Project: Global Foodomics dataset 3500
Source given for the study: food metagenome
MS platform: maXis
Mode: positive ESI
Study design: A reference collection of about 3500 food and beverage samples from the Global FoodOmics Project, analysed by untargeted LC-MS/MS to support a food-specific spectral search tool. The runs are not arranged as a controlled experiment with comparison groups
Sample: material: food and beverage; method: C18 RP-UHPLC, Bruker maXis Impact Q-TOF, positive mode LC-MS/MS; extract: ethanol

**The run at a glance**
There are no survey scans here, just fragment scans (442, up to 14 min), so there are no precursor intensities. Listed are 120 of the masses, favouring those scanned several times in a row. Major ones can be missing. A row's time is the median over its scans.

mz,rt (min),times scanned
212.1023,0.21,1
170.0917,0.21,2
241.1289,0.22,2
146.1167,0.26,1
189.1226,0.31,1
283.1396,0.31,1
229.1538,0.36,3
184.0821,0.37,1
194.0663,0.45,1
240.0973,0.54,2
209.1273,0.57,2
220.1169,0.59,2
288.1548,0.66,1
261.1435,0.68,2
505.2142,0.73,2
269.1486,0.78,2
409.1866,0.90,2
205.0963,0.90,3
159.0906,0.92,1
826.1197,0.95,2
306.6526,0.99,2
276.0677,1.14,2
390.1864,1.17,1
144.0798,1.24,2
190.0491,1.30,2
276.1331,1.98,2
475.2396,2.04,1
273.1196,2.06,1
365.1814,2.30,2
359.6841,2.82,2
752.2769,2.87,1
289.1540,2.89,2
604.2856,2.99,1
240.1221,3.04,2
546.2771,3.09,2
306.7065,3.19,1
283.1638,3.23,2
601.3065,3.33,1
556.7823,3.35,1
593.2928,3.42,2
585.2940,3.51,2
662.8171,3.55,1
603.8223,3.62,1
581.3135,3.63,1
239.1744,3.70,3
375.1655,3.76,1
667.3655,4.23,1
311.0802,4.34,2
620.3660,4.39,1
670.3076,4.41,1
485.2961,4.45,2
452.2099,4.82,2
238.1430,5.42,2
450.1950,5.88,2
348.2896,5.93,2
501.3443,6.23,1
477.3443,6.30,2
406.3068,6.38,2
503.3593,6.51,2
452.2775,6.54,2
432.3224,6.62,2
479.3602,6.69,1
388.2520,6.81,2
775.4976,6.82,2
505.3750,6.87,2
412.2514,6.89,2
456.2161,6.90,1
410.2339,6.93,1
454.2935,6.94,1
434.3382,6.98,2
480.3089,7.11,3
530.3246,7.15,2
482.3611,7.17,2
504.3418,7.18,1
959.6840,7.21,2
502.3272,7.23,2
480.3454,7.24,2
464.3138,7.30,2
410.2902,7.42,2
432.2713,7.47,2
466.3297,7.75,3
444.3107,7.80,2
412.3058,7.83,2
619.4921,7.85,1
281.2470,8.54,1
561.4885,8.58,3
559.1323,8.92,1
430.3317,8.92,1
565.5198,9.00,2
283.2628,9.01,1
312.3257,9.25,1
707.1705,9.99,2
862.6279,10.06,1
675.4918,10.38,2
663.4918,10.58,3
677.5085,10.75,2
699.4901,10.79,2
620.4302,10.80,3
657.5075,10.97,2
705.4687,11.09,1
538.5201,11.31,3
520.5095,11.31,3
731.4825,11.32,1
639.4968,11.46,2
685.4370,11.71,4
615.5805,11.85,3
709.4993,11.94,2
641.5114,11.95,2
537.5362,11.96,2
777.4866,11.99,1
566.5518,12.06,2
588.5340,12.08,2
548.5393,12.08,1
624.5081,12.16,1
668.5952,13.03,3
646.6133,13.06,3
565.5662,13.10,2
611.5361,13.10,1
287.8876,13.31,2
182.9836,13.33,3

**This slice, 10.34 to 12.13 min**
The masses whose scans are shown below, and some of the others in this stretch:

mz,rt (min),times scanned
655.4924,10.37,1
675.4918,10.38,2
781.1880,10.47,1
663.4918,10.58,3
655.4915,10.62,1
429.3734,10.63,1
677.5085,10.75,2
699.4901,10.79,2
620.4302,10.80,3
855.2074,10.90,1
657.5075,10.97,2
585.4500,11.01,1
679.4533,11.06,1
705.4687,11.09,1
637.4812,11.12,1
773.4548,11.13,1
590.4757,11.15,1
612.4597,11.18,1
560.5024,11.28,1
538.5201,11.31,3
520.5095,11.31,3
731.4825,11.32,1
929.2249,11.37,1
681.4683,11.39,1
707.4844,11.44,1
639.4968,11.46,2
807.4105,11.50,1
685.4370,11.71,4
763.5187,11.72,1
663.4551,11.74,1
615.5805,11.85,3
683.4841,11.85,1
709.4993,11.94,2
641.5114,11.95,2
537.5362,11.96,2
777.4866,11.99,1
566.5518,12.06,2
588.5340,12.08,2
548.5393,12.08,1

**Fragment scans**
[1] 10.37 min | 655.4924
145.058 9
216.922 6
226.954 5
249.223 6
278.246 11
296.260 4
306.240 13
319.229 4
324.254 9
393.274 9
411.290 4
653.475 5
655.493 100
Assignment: Tentative composition C39H68NaO6+. This scan alone may not settle the call.

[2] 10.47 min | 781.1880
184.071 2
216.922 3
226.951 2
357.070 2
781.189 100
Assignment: Likely siloxane background ion. This scan alone may not settle the call. Estimated probability 0.93.

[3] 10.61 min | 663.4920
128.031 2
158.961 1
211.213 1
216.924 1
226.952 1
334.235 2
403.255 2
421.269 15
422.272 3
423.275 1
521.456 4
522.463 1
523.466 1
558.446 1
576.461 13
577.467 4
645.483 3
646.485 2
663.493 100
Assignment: Tentatively Topostin D (D640), CCCCCCCCCCCCCC(CC(=O)NCC(=O)NC(CO)C(=O)O)OC(=O)CCCCCCCCCCCC(C)C or a related isomer (C36H68N2O7, [M+Na]+). Estimated probability 0.52. Class: Carboxylic acids and derivatives.
Peak formulas, by exact mass:
m/z 128.031 C3H7NNaO3+
m/z 403.255 C21H36N2NaO4+
m/z 421.269 C21H38N2NaO5+
m/z 522.463 C34H61NNaO+
m/z 645.483 C36H66N2NaO6+ (loss of H2O)
m/z 663.493 C36H68N2NaO7+ precursor

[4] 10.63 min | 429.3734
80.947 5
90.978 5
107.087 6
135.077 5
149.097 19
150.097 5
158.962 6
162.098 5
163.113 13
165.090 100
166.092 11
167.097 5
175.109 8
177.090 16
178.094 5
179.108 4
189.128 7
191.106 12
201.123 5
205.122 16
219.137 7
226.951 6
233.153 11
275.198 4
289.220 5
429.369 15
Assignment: Ion formula C29H49O2+; adduct and structure open. Estimated probability 0.94. Class: Prenol lipids. This scan alone may not settle the call.
Peak formulas, by exact mass:
m/z 165.090 C10H13O2+
m/z 177.090 C11H13O2+
m/z 189.128 C13H17O+
m/z 191.106 C12H15O2+
m/z 205.122 C13H17O2+
m/z 219.137 C14H19O2+
m/z 233.153 C15H21O2+
m/z 275.198 C18H27O2+
m/z 429.369 C29H49O2+ precursor

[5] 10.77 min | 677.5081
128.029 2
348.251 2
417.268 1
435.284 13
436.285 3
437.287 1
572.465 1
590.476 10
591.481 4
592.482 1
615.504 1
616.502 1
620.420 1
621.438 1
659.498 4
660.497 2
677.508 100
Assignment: Likely formula C37H70N2O7 ([M+Na]+, ion C37H70N2NaO7+). Estimated probability 0.99. Class: Carboxylic acids and derivatives.
Peak formulas, by exact mass:
m/z 417.268 C22H38N2NaO4+
m/z 435.284 C22H40N2NaO5+
m/z 615.504 C36H68N2NaO4+ (loss of CH2O3)
m/z 659.498 C37H68N2NaO6+ (loss of H2O)
m/z 677.508 C37H70N2NaO7+ precursor
Possible structures for C37H70N2O7 [M+Na]+ (probability):
CC(C)CCCCCCCCCCCC(=O)OC(CCCCCCCCCCCC(C)C)CC(=O)NCC(=O)NC(CO)C(=O)O (0.48)
NAGlySer 15:0/17:0, CCCCCCCCCCCCCCC(=O)OC(CCCCCCCC)CCCCCCCC(=O)NCC(=O)NC(CO)C(=O)O (0.07)
CCCC(C)CCCCCCCCCC(CC(=O)NCC(=O)NC(CO)C(=O)O)OC(=O)CCCCCCCCCCCC(C)C (0.05)
other (0.40)

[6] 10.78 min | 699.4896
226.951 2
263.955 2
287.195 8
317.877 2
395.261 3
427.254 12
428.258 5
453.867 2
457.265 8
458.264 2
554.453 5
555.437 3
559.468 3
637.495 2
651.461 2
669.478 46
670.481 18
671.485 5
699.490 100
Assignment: Appears at about the same time as scan 5, and together they fit one molecule, C37H70N2O7, as [M+Na]+ there and [M+2Na-H]+ here. Without that clue: Tentative composition C39H72O8P+. This scan alone may not settle the call.

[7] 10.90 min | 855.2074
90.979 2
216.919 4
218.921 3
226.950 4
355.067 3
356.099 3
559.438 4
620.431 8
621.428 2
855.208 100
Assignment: Likely siloxane background ion. This scan alone may not settle the call. Estimated probability 0.93.

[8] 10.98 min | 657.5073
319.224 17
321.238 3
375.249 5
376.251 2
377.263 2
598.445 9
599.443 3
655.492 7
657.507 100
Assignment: Likely formula C39H70O6 ([M+Na]+, ion C39H70NaO6+). Estimated probability 0.92.
Peak formulas, by exact mass:
m/z 377.263 C21H38NaO4+
m/z 657.507 C39H70NaO6+ precursor

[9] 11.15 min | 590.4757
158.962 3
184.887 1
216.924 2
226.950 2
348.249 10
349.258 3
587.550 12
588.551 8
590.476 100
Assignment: Tentative composition C34H65NNaO5+.

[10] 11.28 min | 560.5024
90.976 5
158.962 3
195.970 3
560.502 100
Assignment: Tentative composition C36H66NO3+. This scan alone may not settle the call.

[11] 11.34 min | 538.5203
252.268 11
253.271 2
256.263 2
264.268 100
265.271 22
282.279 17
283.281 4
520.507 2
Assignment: Level 3: Cer 18:1;O2/16:0 | C34H67NO3 | [M+H]+.
Peak formulas, by exact mass:
m/z 252.268 C17H34N+
m/z 264.268 C18H34N+
m/z 282.279 C18H36NO+

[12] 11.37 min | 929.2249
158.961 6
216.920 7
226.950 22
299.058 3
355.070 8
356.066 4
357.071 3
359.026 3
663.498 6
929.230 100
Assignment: Likely siloxane background ion. This scan alone may not settle the call. Estimated probability 0.93.

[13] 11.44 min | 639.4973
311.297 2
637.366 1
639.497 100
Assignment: Tentative composition C41H67O5+. This scan alone may not settle the call.

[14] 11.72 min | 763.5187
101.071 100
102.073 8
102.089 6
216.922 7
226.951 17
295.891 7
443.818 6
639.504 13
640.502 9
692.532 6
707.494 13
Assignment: Tentative composition C42H77NaO8P+. This ion alone may not settle the call. Some main peaks are unassigned, so the spectrum may be mixed.

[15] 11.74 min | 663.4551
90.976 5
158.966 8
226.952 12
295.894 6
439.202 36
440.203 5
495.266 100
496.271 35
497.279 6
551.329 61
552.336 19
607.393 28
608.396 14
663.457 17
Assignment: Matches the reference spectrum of Tris(2,4-di-tert-butylphenyl)phosphate. Formula C42H63O4P, ion [M+H]+, structure CC(C)(C)c1ccc(OP(=O)(Oc2ccc(C(C)(C)C)cc2C(C)(C)C)Oc2ccc(C(C)(C)C)cc2C(C)(C)C)c(C(C)(C)C)c1. Compound class: Organic acids and derivatives > Organic phosphoric acids and derivatives.
Peak formulas, by exact mass:
m/z 439.202 C26H32O4P+
m/z 495.266 C30H40O4P+
m/z 497.279 C30H42O4P+
m/z 551.329 C34H48O4P+
m/z 607.393 C38H56O4P+ (loss of C4H8)
m/z 663.457 C42H64O4P+ precursor

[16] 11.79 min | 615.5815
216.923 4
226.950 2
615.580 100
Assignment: Likely inorganic or metal-containing ion. This scan alone may not settle the call. Estimated probability 0.78.

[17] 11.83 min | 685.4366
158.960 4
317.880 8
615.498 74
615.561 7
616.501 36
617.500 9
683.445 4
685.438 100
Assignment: Comes out with scan 15, and together they fit one molecule, C42H63O4P, as [M+H]+ there and [M+Na]+ here. That would make the ion C42H63NaO4P+.

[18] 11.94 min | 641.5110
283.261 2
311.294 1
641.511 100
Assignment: Likely formula C39H70O5 ([M+Na]+, ion C39H70NaO5+). Estimated probability 0.79. Class: Glycerolipids. This scan alone may not settle the call.
Peak formulas, by exact mass:
m/z 283.261 C18H35O2+
m/z 311.294 C20H39O2+
m/z 641.511 C39H70NaO5+ precursor

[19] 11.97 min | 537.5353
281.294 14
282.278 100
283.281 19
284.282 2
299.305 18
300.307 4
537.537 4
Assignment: Tentatively N-[2-(hexadecanoylamino)ethyl]hexadecanamide, CCCCCCCCCCCCCCCC(=O)NCCNC(=O)CCCCCCCCCCCCCCC or a related isomer (C34H68N2O2, [M+H]+). Estimated probability 0.68. Class: Fatty Acyls.
Peak formulas, by exact mass:
m/z 281.294 C18H37N2+
m/z 282.278 C18H36NO+
m/z 299.305 C18H39N2O+
m/z 537.537 C34H69N2O2+ precursor

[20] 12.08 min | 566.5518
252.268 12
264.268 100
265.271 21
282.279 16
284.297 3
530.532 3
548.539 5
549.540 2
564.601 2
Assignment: [M+H]+ of Cer 18:1;O2/18:0, C36H71NO3 (rule-based lipid annotation). Double-bond positions are not determined.
Peak formulas, by exact mass:
m/z 252.268 C17H34N+
m/z 264.268 C18H34N+
m/z 282.279 C18H36NO+
m/z 548.539 C36H70NO2+ (loss of H2O)

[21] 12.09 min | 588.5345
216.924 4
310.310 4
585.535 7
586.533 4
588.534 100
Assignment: Elutes with scan 20, and the two masses fit one molecule, C36H71NO3, as [M+H]+ there and [M+Na]+ here. The ion is then C36H71NNaO3+.

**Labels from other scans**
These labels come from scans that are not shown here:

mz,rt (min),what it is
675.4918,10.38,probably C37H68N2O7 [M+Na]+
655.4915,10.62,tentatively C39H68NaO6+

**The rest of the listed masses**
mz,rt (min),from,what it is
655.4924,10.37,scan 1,tentatively C39H68NaO6+
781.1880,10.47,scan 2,probably a siloxane background ion
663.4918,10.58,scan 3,"tentatively Topostin D (D640) or an isomer, C36H68N2O7 [M+Na]+"
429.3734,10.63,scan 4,probably C29H49O2+
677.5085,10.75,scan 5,probably C37H70N2O7 [M+Na]+
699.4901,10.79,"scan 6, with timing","tentatively C39H72O8P+, though it may just be [M+2Na-H]+ of the molecule that gives 677.5085 (C37H70N2O7)"
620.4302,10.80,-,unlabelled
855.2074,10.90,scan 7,probably a siloxane background ion
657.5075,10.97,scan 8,probably C39H70O6 [M+Na]+
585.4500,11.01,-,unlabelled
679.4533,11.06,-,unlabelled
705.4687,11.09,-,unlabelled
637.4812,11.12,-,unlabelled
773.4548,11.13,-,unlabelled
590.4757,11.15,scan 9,tentatively C34H65NNaO5+
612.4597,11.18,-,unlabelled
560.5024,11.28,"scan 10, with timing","tentatively C36H66NO3+, though it may just be [M+Na]+ of the molecule that gives 538.5201 (Cer 18:1;O2/16:0)"
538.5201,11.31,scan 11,"Cer 18:1;O2/16:0, C34H67NO3 [M+H]+"
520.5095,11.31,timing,probably [M+H-H2O]+ of the molecule that gives 538.5201 (Cer 18:1;O2/16:0)
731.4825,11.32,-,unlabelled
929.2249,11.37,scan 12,probably a siloxane background ion
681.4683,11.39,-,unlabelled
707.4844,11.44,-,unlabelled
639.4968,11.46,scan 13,tentatively C41H67O5+
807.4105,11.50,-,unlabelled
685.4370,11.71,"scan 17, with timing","probably [M+Na]+ of the molecule that gives 663.4551 (putatively Tris(2,4-di-tert-butylphenyl)phosphate), usually a lab contaminant"
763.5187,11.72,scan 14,tentatively C42H77NaO8P+ (the spectrum may be mixed)
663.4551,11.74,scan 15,"putatively Tris(2,4-di-tert-butylphenyl)phosphate, C42H63O4P [M+H]+, usually a lab contaminant"
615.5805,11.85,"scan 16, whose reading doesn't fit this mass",unlabelled
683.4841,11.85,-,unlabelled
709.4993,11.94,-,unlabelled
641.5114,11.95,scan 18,probably C39H70O5 [M+Na]+
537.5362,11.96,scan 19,"tentatively N-[2-(hexadecanoylamino)ethyl]hexadecanamide or an isomer, C34H68N2O2 [M+H]+, usually a lab contaminant"
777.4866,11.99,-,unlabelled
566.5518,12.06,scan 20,"Cer 18:1;O2/18:0, C36H71NO3 [M+H]+"
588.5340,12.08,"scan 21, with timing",probably [M+Na]+ of the molecule that gives 566.5518 (Cer 18:1;O2/18:0)
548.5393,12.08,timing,probably [M+H-H2O]+ of the molecule that gives 566.5518 (Cer 18:1;O2/18:0)

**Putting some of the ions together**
- At 11.31 min, 2 masses probably come from one molecule, Cer 18:1;O2/16:0 (C34H67NO3): 538.5201 [M+H]+ and 520.5095 [M+H-H2O]+.
- At 11.74 min, 2 masses probably come from one molecule, putatively Tris(2,4-di-tert-butylphenyl)phosphate (C42H63O4P), usually a lab contaminant: 663.4551 [M+H]+ and 685.4370 [M+Na]+.
- At 12.06 min, 3 masses probably come from one molecule, Cer 18:1;O2/18:0 (C36H71NO3): 566.5518 [M+H]+, 588.5340 [M+Na]+ and 548.5393 [M+H-H2O]+.